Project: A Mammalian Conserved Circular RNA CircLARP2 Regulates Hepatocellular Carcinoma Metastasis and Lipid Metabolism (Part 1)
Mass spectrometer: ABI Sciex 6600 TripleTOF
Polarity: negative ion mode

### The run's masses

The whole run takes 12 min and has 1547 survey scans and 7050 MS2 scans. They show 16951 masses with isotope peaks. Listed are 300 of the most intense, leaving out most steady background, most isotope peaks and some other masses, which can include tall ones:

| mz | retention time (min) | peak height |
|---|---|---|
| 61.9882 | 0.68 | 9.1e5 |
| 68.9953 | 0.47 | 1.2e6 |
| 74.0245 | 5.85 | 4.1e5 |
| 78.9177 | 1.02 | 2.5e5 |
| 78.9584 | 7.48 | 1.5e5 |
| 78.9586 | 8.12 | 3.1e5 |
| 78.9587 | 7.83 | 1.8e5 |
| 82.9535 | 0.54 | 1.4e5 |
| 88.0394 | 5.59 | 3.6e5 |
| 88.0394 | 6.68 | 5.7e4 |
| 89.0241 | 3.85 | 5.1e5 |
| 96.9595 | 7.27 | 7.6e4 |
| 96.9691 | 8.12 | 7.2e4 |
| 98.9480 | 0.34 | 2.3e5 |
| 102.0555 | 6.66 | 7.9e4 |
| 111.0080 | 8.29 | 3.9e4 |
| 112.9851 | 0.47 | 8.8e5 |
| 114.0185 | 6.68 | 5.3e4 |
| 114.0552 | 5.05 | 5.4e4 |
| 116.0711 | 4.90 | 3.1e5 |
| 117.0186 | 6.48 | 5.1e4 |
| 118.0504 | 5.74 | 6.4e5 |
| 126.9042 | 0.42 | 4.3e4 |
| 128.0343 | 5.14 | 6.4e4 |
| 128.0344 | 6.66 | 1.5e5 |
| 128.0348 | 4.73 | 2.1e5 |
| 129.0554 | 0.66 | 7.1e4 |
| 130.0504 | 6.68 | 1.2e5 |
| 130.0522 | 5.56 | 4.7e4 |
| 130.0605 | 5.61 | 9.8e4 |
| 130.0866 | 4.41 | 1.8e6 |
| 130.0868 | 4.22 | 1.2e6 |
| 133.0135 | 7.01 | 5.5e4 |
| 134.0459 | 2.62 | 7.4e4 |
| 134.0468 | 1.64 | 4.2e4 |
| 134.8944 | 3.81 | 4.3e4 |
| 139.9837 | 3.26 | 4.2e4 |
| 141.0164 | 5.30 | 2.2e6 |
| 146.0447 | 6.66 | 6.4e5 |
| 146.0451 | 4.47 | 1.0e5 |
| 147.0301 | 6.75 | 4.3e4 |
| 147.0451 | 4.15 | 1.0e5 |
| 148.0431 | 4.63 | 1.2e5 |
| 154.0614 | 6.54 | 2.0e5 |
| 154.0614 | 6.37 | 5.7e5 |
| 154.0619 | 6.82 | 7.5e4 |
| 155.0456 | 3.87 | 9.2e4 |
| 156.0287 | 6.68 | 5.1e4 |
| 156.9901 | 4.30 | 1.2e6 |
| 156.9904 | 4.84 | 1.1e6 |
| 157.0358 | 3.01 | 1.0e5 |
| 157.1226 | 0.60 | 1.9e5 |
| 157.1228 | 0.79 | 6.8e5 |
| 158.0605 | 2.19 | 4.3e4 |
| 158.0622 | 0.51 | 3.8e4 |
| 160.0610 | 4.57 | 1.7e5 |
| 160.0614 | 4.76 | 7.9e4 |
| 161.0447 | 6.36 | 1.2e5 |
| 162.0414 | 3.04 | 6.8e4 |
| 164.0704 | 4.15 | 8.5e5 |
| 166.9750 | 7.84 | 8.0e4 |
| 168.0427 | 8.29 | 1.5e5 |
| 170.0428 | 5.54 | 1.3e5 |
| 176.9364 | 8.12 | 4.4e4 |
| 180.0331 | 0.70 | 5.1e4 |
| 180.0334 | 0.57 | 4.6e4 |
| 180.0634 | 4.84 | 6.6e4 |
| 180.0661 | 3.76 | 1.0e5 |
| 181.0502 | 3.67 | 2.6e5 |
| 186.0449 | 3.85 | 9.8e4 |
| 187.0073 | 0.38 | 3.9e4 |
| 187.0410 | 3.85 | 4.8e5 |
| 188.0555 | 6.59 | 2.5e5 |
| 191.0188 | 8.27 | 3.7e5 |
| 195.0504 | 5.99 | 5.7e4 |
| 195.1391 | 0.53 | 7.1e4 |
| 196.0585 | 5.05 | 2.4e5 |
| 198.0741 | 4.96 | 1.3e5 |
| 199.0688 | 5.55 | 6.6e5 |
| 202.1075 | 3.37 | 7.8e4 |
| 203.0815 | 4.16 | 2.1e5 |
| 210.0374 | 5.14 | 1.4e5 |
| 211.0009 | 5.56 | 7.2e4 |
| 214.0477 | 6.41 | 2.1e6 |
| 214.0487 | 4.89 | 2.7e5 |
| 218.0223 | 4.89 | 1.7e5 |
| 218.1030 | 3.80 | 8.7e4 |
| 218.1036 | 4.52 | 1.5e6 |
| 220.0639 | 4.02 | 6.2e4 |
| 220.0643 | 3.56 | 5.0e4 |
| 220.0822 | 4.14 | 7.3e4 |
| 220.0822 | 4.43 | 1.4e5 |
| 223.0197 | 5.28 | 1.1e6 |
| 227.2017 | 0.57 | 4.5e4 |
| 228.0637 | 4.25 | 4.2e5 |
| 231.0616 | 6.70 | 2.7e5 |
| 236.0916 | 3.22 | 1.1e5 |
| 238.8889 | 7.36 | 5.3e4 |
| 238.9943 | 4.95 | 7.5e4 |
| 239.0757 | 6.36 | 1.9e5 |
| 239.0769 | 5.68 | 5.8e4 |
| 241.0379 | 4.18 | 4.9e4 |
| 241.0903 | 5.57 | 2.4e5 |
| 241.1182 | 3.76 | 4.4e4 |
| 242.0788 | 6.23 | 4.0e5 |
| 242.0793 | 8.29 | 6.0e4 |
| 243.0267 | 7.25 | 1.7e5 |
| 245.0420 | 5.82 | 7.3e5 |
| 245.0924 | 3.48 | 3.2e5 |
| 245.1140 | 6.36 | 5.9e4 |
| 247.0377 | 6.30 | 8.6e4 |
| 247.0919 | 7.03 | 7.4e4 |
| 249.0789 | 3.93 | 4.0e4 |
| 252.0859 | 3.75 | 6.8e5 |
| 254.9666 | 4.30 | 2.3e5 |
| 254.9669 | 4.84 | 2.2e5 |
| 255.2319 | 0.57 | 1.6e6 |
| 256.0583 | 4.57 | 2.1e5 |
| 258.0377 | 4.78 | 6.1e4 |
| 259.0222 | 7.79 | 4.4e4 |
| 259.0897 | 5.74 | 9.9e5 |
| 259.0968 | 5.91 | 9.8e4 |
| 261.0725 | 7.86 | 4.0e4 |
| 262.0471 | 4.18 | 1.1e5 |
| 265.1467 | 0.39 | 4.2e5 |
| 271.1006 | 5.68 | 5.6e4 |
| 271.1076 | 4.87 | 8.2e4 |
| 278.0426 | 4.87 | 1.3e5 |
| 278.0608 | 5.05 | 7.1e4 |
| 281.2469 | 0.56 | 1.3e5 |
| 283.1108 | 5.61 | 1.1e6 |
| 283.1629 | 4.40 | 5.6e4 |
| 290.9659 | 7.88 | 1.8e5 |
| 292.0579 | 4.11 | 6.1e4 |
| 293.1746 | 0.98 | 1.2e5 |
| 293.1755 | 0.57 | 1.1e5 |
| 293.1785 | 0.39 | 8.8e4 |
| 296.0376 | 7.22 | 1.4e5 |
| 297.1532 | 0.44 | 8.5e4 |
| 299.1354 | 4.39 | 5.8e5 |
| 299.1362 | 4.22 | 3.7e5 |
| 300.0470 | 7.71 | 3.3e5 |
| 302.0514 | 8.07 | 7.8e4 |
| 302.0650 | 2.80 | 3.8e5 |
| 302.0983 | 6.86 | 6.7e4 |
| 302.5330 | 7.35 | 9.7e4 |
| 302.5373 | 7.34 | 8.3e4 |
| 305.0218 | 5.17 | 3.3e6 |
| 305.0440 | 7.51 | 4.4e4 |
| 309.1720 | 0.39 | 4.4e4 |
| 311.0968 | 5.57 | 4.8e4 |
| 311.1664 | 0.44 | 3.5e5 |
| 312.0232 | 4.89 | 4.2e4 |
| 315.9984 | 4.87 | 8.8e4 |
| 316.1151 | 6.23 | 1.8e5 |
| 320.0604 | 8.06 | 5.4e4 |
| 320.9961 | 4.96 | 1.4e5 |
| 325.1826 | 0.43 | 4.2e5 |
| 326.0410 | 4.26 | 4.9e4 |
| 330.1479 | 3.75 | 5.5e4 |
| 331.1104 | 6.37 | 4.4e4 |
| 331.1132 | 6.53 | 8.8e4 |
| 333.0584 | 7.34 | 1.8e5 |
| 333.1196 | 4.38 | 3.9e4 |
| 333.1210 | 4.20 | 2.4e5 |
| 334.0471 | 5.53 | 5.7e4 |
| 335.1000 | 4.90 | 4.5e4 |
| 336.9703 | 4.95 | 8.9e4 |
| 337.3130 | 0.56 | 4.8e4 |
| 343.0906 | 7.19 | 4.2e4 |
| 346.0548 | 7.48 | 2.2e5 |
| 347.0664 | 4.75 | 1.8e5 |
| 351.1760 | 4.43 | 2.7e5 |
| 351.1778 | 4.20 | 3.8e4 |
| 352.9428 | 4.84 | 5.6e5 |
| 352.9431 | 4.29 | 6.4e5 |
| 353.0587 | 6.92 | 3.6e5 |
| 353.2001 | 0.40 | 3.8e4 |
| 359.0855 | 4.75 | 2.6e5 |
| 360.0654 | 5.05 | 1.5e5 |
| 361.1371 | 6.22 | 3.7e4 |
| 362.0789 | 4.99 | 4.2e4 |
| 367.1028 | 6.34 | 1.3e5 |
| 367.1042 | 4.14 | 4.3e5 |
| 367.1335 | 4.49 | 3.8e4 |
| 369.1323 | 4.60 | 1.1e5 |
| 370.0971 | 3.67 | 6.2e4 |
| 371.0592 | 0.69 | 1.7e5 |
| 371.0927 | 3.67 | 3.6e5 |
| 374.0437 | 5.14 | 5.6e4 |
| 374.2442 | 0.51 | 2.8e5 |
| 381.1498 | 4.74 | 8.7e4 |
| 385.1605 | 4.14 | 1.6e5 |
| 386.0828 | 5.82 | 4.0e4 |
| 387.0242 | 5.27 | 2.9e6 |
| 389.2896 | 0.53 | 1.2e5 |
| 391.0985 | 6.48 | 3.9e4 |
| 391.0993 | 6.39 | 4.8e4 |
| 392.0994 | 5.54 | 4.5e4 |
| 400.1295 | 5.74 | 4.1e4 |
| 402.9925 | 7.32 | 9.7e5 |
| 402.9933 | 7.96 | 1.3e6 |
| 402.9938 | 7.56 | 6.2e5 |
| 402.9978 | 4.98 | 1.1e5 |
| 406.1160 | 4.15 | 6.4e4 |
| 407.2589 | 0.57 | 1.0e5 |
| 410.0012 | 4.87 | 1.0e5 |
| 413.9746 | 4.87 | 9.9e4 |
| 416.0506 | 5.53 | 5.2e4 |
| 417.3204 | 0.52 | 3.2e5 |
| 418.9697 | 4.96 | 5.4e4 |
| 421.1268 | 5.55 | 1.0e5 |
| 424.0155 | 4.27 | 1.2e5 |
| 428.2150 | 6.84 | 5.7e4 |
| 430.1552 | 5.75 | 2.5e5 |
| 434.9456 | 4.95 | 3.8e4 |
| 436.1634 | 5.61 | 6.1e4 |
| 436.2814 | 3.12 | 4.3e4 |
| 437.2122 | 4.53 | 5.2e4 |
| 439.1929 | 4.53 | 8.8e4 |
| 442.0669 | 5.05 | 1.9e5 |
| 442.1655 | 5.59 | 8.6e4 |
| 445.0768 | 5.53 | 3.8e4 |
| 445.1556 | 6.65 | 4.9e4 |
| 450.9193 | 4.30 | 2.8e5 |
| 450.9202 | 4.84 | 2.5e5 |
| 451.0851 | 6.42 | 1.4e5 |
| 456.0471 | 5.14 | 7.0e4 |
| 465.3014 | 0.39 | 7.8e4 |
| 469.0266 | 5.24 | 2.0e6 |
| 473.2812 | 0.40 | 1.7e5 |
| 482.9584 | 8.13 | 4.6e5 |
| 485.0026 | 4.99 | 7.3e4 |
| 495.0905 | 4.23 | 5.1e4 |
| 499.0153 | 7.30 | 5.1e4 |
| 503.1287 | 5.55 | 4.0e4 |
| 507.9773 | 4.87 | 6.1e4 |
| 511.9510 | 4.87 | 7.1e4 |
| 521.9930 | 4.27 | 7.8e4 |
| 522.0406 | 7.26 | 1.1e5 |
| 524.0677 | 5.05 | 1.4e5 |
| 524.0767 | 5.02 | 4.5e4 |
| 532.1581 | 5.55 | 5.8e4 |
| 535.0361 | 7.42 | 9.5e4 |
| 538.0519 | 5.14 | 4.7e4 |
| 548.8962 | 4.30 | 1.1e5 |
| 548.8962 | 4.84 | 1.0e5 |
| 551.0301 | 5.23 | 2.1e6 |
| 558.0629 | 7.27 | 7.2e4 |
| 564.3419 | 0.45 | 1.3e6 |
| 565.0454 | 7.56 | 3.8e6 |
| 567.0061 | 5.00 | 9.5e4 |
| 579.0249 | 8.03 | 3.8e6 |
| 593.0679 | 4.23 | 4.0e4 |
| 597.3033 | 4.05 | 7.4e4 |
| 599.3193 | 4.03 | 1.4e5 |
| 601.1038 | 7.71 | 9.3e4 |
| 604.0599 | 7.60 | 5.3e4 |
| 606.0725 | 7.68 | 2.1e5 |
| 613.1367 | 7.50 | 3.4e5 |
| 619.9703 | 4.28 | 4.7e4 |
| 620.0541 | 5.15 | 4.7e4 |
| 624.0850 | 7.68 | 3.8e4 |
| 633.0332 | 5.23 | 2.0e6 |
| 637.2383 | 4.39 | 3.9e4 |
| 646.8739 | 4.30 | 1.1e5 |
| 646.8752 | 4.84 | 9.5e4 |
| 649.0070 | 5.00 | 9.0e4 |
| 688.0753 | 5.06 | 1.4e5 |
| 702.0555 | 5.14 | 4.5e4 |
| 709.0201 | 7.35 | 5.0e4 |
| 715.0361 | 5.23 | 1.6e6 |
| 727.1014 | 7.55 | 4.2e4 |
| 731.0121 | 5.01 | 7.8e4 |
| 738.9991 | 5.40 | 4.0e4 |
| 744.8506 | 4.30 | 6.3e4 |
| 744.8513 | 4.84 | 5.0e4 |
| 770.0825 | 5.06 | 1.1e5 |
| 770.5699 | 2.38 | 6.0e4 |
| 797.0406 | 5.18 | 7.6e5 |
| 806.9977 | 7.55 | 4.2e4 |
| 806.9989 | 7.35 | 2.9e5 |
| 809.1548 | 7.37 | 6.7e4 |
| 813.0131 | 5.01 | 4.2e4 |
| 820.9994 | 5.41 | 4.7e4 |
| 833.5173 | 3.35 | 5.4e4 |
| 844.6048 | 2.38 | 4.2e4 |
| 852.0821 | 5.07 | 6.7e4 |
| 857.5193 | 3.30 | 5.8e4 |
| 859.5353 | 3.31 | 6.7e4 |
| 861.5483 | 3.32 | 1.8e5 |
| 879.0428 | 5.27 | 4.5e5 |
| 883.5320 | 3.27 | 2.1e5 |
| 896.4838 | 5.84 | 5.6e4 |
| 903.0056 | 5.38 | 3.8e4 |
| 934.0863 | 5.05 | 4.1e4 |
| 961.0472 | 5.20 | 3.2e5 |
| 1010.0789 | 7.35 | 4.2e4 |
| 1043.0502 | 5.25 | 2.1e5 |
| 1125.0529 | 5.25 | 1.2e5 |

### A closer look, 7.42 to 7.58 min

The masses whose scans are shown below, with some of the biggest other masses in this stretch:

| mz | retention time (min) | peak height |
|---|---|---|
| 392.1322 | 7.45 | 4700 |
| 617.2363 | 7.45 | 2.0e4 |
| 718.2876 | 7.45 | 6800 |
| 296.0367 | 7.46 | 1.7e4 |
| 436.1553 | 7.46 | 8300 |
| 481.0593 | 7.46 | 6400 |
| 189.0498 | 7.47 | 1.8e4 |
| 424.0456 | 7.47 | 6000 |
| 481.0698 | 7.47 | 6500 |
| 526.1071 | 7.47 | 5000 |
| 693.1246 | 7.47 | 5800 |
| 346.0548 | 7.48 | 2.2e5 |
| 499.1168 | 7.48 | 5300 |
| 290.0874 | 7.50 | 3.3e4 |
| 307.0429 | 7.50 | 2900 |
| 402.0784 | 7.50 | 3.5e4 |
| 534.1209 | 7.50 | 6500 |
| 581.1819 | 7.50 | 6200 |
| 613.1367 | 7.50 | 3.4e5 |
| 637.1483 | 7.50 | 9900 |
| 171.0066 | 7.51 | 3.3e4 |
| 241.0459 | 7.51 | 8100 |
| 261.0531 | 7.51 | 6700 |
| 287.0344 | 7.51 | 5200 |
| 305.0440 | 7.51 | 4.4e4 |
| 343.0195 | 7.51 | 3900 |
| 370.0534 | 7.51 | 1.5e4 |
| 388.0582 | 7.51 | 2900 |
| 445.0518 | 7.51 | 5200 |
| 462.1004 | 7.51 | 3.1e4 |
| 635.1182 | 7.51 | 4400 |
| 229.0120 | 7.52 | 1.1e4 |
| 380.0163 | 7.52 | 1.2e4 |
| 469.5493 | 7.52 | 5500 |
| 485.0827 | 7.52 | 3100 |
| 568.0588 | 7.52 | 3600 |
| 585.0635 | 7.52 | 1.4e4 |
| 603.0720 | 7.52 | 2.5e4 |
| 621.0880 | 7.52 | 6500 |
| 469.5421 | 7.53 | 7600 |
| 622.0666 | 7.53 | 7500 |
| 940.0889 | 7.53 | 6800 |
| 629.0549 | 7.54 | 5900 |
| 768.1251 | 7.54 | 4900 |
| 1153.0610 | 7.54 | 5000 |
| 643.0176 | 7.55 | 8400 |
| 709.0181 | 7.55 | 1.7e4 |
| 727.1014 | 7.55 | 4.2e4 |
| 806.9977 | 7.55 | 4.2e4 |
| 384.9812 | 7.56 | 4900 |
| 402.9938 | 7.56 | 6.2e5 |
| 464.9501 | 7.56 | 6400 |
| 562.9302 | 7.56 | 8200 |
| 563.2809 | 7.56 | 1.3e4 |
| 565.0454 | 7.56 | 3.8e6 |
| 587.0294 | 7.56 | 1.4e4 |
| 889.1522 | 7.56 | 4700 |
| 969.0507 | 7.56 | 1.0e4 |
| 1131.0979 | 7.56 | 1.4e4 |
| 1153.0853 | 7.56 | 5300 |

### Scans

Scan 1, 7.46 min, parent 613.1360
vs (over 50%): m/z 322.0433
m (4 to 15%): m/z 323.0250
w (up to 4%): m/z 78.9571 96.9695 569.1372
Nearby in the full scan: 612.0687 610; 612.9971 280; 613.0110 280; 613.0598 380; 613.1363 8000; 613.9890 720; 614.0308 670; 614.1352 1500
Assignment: Likely CMP-N-acetyl-beta-neuraminate, CC(=O)NC1C(O)CC(OP(=O)(O)OCC2OC(n3ccc(N)nc3=O)C(O)C2O)(C(=O)O)OC1C(O)C(O)CO (C20H31N4O16P, [M-H]-). Confidence 0.75.
Structure candidates for C20H31N4O16P [M-H]-, most likely first: CMP-N-acetyl-beta-neuraminate, CC(=O)NC1C(O)CC(OP(=O)(O)OCC2OC(n3ccc(N)nc3=O)C(O)C2O)(C(=O)O)OC1C(O)C(O)CO (0.75); none of these (0.25)

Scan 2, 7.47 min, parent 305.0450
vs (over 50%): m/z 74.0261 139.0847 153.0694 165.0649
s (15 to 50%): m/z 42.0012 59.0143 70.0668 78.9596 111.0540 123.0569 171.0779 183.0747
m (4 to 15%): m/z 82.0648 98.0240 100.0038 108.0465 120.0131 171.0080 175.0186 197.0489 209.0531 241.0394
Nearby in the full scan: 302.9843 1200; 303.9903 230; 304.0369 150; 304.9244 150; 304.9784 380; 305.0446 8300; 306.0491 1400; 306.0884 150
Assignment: Best ion formula, uncertain: C10H13N2O7S-.

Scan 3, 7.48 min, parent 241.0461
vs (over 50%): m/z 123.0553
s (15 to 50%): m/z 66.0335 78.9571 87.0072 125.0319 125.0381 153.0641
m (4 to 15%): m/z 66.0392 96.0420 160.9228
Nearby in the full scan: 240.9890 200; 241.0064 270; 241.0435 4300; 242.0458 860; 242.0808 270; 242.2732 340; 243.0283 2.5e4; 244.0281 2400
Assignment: Formula candidates: C10H13N2OS2-, score 0.16. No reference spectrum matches.

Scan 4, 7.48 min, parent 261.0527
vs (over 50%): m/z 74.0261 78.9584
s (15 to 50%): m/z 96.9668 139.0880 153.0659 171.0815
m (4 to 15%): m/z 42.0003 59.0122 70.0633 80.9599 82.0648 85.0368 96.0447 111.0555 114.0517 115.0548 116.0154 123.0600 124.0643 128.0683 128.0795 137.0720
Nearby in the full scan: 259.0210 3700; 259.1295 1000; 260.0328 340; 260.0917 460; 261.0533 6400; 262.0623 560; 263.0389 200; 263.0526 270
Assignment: Reads as inorganic or metal-containing ion. This scan alone may not settle the call. Confidence 0.78.

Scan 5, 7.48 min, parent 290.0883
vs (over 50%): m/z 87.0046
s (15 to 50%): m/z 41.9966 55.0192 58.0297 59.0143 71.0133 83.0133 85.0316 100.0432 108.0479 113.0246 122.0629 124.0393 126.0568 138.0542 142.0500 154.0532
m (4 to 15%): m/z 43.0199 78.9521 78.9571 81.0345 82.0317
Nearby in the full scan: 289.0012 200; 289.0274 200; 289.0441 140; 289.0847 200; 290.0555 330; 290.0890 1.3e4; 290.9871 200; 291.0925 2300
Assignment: Likely formula C11H17NO8 ([M-H]-, ion C11H16NO8-).

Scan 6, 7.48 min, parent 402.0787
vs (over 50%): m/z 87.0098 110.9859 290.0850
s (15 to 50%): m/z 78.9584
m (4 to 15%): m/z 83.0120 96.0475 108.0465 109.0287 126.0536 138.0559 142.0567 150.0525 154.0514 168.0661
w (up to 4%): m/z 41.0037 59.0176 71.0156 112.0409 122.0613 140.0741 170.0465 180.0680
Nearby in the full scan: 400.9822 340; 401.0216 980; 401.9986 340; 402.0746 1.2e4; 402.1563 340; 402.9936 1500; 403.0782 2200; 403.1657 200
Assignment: Best ion formula, uncertain: C12H21NO12P-. Confidence 0.83.
Fragment ions: 78.9584: O3P-; 87.0098: C3H3O3-; 108.0465: C6H6NO-; 109.0287: C6H5O2-; 110.9859: CH4O4P-; 138.0559: C7H8NO2-; 154.0514: C7H8NO3-; 168.0661: C8H10NO3-

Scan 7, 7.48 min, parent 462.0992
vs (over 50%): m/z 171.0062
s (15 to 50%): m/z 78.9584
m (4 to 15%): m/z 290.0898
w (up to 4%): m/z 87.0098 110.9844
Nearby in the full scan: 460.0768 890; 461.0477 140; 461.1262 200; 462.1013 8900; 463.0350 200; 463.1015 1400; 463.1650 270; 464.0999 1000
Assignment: Likely formula C14H26NO14P ([M-H]-, ion C14H25NO14P-). Confidence 0.86.
Structure candidates for C14H26NO14P [M-H]-, most likely first: CC(=O)NC1C(O)CC(OP(=O)(O)OCC(O)CO)(C(=O)O)OC1C(O)C(O)CO (in silico) (0.17); none of these (0.83)
Fragment ions: 78.9584: O3P-; 171.0062: C3H8O6P-; 290.0898: C11H16NO8-

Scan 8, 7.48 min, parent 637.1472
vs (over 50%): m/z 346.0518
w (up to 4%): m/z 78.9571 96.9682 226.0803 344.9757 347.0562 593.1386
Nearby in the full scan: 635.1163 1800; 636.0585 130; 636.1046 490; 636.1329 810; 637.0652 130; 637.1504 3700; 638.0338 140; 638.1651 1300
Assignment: Likely formula C21H31N6O15P ([M-H]-, ion C21H30N6O15P-). Confidence 0.95. Likely class: Purine nucleotides.
Structure candidates for C21H31N6O15P [M-H]-, most likely first: CC(=O)NC1C(O)CC(OP(=O)(O)OCC2OC(n3cnc4c(N)ncnc43)C(O)C2O)(C(=O)O)OC1C(O)C(O)CO (in silico) (0.17); none of these (0.83)

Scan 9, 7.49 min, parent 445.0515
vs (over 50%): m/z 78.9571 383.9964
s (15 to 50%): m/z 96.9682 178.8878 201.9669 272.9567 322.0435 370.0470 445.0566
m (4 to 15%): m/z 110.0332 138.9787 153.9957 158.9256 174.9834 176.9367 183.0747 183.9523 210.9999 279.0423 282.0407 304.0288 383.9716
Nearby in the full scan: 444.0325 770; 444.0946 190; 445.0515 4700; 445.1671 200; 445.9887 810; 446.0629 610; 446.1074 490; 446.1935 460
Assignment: Likely Cdp-ethanolamine, NCCOP(=O)(O)OP(=O)(O)OCC1OC(n2ccc(N)nc2=O)C(O)C1O (C11H20N4O11P2, [M-H]-). Some main peaks are unassigned, so the spectrum may be mixed.

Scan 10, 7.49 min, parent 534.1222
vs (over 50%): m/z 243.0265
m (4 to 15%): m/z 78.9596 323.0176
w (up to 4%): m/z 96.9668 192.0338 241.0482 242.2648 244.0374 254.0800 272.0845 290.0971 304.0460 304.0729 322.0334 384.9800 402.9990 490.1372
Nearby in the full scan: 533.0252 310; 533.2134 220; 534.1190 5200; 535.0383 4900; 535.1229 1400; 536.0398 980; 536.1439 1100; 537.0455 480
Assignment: Likely formula C17H30NO16P ([M-H]-, ion C17H29NO16P-). Confidence 0.83.
Structure candidates for C17H30NO16P [M-H]-, most likely first: COC1OC(COP(=O)(O)OC2(C(=O)O)CC(O)C(NC(C)=O)C(C(O)C(O)CO)O2)C(O)C1O (0.48); CC(=O)NC1C(O)CC(OP(=O)(O)OC2OC(C)C(O)C(O)C2O)(C(=O)O)OC1C(O)C(O)CO (in silico) (0.04); none of these (0.48)
Fragment ions: 78.9596: O3P-; 243.0265: C6H12O8P-; 323.0176: C10H12O10P-

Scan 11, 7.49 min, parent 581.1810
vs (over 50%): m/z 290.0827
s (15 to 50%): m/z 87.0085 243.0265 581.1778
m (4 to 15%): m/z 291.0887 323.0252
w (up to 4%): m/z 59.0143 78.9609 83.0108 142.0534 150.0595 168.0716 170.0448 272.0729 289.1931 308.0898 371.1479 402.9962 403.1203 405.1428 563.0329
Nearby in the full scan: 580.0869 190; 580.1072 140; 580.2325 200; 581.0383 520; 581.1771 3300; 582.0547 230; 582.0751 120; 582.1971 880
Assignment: Comes out with scan 5, and the two masses fit one molecule, C11H17NO8, as [M-H]- there and [2M-H]- here. So this ion is probably C22H33N2O16-.
Fragment ions: 87.0085: C3H3O3-; 243.0265: C8H7N2O7-; 290.0827: C18H12NO3-; 323.0252: C10H11O12-; 581.1778: C22H33N2O16- (precursor)

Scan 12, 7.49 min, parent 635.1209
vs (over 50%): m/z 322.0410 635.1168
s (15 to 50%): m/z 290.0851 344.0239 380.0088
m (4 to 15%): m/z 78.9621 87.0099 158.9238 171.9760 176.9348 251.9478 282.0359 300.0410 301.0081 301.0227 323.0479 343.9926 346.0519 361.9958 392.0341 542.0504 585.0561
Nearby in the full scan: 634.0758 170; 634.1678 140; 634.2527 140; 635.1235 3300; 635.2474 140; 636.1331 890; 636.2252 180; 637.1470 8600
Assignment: Comes out with scan 1, and the two masses fit one molecule, C20H31N4O16P, as [M-H]- there and [M+Na-2H]- here. [M+Na-2H]- of C20H31N4O16P; best candidate, uncertain: CMP-N-acetyl-beta-neuraminate, CC(=O)NC1C(O)CC(OP(=O)(O)OCC2OC(n3ccc(N)nc3=O)C(O)C2O)(C(=O)O)OC1C(O)C(O)CO. Another ion of the same compound would help confirm this. Confidence 0.70.

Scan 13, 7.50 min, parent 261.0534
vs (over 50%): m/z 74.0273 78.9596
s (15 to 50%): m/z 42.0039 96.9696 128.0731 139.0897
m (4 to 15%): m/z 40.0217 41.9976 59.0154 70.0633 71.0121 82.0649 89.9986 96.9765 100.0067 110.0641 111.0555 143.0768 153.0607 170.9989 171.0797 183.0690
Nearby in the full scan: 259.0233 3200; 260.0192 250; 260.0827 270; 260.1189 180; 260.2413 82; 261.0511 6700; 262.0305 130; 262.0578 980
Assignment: Reads as inorganic or metal-containing ion. This scan alone may not settle the call. Confidence 0.78.

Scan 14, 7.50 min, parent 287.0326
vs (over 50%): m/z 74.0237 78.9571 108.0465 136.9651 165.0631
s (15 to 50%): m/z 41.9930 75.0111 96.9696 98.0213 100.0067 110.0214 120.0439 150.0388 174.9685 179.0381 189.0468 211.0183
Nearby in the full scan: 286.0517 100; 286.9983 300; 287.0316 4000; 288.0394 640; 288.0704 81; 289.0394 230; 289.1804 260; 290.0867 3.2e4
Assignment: Low-mass fragments fit 74.0237 C2H4NO2-. Often a marker: 74.0237 (glycinate); isomers are possible. No confident formula. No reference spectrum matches.

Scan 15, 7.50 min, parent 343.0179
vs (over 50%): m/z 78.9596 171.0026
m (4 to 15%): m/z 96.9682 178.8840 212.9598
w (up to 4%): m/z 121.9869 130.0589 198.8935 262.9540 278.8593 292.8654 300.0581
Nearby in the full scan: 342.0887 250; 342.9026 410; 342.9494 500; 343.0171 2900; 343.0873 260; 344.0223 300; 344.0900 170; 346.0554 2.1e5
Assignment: Possibly a dimer of the ion at 171.0026. Formula candidates: C8H12N2O11P-, score 0.45. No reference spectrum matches.

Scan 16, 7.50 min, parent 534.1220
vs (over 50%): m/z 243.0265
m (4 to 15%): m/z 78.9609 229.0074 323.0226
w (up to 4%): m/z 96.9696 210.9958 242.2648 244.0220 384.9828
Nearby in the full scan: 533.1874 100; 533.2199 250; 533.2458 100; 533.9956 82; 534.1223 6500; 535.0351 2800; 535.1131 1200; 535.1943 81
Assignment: Likely formula C17H30NO16P ([M-H]-, ion C17H29NO16P-). Confidence 0.83.
Structure candidates for C17H30NO16P [M-H]-, most likely first: COC1OC(COP(=O)(O)OC2(C(=O)O)CC(O)C(NC(C)=O)C(C(O)C(O)CO)O2)C(O)C1O (0.48); CC(=O)NC1C(O)CC(OP(=O)(O)OC2OC(C)C(O)C(O)C2O)(C(=O)O)OC1C(O)C(O)CO (in silico) (0.04); none of these (0.48)
Fragment ions: 243.0265: C6H12O8P-; 323.0226: C10H11O12-

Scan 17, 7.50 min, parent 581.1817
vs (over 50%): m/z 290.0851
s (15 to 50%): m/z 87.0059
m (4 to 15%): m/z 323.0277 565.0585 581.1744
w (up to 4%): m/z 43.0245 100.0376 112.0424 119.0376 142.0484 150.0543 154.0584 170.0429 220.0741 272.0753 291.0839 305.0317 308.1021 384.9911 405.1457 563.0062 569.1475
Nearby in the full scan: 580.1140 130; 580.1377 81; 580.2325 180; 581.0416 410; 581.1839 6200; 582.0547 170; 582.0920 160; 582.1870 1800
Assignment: Appears at about the same time as scan 5, and together they fit one molecule, C11H17NO8, as [M-H]- there and [2M-H]- here. That would make the ion C22H33N2O16-.
Fragment ions: 323.0277: C10H11O12-

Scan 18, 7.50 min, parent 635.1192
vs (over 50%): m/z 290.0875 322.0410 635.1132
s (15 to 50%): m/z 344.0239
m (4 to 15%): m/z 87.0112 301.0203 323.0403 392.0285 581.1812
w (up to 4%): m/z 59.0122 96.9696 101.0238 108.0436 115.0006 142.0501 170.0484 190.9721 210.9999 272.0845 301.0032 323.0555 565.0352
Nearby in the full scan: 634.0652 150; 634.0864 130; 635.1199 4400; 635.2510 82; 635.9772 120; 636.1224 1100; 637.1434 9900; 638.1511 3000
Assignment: Comes out with scan 1, and the two masses fit one molecule, C20H31N4O16P, as [M-H]- there and [M+Na-2H]- here. From this scan alone: Formula candidates: C23H27N2O19-, score 0.10. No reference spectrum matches.

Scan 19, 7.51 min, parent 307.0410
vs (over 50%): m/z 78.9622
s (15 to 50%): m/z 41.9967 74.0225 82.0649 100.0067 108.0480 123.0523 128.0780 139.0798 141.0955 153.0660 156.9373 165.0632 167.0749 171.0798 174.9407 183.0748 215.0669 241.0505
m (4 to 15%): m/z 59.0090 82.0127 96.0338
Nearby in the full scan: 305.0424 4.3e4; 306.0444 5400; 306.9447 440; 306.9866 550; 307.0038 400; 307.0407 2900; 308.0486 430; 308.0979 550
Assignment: Best ion formula, uncertain: C7H16O11P-. Another ion of the same compound would help confirm this. Some main peaks are unassigned, so the spectrum may be mixed.

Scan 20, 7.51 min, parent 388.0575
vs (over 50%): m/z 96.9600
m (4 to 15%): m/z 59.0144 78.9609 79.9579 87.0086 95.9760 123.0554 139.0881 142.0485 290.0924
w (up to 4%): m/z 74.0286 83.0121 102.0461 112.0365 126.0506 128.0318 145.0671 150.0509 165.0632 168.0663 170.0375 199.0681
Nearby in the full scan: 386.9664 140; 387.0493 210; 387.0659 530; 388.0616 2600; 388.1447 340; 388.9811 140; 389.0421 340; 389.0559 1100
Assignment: Low-mass fragments fit 87.0086 C3H3O3-, 59.0144 C2H3O2-. Formula candidates: C15H13F3N3O4S-, score 0.27. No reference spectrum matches.

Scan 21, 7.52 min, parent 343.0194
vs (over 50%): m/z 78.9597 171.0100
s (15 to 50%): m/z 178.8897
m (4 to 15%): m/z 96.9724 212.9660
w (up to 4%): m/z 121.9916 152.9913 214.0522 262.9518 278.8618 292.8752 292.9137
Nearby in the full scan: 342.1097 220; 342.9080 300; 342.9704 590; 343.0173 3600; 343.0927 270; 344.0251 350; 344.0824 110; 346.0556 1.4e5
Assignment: Formula candidates: C8H12N2O11P-, score 0.22. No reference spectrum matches.

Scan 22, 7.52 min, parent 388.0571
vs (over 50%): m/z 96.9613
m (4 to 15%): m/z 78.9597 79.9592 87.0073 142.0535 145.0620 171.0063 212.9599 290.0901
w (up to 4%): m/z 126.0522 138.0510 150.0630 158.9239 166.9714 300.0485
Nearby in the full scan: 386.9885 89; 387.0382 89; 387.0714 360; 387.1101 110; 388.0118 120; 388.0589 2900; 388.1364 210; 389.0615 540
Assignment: Low-mass fragments fit 87.0073 C3H3O3-. No confident formula. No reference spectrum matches.

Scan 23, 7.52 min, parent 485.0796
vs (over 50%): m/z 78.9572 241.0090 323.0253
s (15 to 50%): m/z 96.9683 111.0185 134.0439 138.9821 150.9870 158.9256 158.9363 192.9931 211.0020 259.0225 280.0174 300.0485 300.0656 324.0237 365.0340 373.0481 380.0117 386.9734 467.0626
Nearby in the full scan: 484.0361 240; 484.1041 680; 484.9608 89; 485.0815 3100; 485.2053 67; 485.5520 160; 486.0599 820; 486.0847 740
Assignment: Neutral losses: C6H10O5 to 323.0253. Low-mass fragments fit 111.0185 C4H3N2O2-. No confident formula. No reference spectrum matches.

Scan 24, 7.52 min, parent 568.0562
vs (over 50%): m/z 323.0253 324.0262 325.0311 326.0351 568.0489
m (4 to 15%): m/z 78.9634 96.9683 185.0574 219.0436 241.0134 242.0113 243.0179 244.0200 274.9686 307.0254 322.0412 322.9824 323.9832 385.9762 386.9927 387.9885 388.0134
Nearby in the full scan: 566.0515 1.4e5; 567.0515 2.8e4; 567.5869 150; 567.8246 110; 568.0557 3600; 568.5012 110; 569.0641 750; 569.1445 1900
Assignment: Formula candidates: C15H23NO20P-, score 0.10. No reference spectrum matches.

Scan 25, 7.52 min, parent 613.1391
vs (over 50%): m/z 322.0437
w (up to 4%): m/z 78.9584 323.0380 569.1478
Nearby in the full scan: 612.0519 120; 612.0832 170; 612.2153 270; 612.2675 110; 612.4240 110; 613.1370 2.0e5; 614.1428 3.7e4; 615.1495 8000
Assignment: Likely CMP-N-acetyl-beta-neuraminate, CC(=O)NC1C(O)CC(OP(=O)(O)OCC2OC(n3ccc(N)nc3=O)C(O)C2O)(C(=O)O)OC1C(O)C(O)CO (C20H31N4O16P, [M-H]-). Confidence 0.75. Likely class: Pyrimidine nucleotides.
Structure candidates for C20H31N4O16P [M-H]-, most likely first: CMP-N-acetyl-beta-neuraminate, CC(=O)NC1C(O)CC(OP(=O)(O)OCC2OC(n3ccc(N)nc3=O)C(O)C2O)(C(=O)O)OC1C(O)C(O)CO (0.75); none of these (0.25)

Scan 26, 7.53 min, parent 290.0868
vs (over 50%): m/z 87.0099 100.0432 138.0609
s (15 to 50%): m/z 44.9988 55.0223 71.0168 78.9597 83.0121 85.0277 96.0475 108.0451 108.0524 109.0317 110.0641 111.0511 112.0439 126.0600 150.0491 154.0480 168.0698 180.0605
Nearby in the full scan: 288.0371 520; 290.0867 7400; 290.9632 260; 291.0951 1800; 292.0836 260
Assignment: Composition C11H16NO8-; not identified further. This scan alone may not settle the call. Some main peaks are unassigned, so the spectrum may be mixed.

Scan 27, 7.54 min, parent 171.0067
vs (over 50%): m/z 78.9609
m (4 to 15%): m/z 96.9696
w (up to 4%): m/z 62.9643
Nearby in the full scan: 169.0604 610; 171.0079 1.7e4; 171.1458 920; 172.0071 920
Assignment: Appears at about the same time as scan 7, which has this ion among its fragments, so it may be a piece broken off in the ion source. Without that clue: Best ion formula, uncertain: C3H8O6P-. Possibly formed in the source. Some main peaks are unassigned, so the spectrum may be mixed.

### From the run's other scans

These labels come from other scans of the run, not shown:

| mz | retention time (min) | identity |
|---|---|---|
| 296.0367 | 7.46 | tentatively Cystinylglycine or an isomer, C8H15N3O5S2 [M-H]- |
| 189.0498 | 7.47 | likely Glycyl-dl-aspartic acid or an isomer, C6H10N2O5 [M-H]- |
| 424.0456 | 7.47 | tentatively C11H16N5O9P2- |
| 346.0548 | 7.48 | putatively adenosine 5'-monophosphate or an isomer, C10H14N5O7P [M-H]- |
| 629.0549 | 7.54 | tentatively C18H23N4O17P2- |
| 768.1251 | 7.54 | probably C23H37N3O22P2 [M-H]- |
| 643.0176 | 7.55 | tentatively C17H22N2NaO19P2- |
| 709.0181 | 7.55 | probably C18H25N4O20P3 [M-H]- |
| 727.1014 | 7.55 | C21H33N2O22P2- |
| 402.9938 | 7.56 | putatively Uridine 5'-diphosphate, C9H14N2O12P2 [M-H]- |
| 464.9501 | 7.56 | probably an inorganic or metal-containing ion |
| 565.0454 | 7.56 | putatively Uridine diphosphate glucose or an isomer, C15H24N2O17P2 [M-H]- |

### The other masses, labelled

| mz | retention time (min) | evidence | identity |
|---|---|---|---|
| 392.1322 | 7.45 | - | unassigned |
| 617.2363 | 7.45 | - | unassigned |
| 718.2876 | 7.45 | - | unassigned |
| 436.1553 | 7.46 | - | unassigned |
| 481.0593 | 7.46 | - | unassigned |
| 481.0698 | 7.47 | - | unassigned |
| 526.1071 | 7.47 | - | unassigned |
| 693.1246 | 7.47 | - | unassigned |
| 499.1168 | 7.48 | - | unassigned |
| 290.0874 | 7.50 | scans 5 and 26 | probably C11H17NO8 [M-H]- |
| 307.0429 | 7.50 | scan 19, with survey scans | probably an isotope peak of 305.0440, and not the ion that its scan alone suggests |
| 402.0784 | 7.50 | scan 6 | tentatively C12H21NO12P- |
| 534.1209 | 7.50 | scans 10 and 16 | probably C17H30NO16P [M-H]- |
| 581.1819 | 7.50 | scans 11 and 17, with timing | probably [2M-H]- of the molecule that gives 290.0874 (C11H17NO8) |
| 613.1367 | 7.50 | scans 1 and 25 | likely CMP-N-acetyl-beta-neuraminate, C20H31N4O16P [M-H]- |
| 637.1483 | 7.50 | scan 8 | probably C21H31N6O15P [M-H]- |
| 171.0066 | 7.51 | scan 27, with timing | C3H8O6P-, probably an in-source fragment of the molecule that gives 462.1004 (C14H26NO14P) |
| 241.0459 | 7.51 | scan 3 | unassigned |
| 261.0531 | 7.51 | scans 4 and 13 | probably an inorganic or metal-containing ion |
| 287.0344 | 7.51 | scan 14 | unassigned |
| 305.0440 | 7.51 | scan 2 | tentatively C10H13N2O7S- |
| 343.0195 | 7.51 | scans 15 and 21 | unassigned |
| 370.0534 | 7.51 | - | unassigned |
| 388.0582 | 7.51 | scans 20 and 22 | unassigned |
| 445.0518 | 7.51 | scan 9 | likely Cdp-ethanolamine, C11H20N4O11P2 [M-H]- (the spectrum may be mixed) |
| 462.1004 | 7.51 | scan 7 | probably C14H26NO14P [M-H]- |
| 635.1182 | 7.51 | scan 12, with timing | probably [M+Na-2H]- of the molecule that gives 613.1367 (likely CMP-N-acetyl-beta-neuraminate) |
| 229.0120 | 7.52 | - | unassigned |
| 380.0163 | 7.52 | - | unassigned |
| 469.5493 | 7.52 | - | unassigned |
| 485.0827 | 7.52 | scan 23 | unassigned |
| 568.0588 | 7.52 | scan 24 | unassigned |
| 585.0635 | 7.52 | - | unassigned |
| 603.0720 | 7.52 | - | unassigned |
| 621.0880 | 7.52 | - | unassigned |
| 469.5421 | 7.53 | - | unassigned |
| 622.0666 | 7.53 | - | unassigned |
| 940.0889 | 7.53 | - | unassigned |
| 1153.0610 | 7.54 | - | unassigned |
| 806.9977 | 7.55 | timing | probably [2M-H]- of the molecule that gives 402.9938 (putatively Uridine 5'-diphosphate) |
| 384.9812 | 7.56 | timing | probably [M-H-H2O]- of the molecule that gives 402.9938 (putatively Uridine 5'-diphosphate) |
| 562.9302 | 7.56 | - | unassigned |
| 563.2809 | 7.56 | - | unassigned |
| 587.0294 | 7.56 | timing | probably [M+Na-2H]- of the molecule that gives 565.0454 (putatively Uridine diphosphate glucose or an isomer) |
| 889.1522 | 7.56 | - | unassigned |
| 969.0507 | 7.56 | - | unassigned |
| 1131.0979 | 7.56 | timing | probably [2M-H]- of the molecule that gives 565.0454 (putatively Uridine diphosphate glucose or an isomer) |
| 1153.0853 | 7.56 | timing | probably [2M+Na-2H]- of the molecule that gives 565.0454 (putatively Uridine diphosphate glucose or an isomer) |

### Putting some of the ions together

- At 7.50 min, 2 masses probably come from one molecule, likely CMP-N-acetyl-beta-neuraminate (C20H31N4O16P): 613.1367 [M-H]- and 635.1182 [M+Na-2H]-.
- At 7.50 min, 2 masses probably come from one molecule, C11H17NO8: 290.0874 [M-H]- and 581.1819 [2M-H]-.
- At 7.51 min, 2 masses probably come from one molecule, C14H26NO14P: 462.1004 [M-H]- and 171.0066 fragment.
- At 7.56 min, 4 masses probably come from one molecule, putatively Uridine diphosphate glucose or an isomer (C15H24N2O17P2): 565.0454 [M-H]-, 587.0294 [M+Na-2H]-, 1131.0979 [2M-H]- and 1153.0853 [2M+Na-2H]-.
- At 7.56 min, 3 masses probably come from one molecule, putatively Uridine 5'-diphosphate (C9H14N2O12P2): 402.9938 [M-H]-, 384.9812 [M-H-H2O]- and 806.9977 [2M-H]-.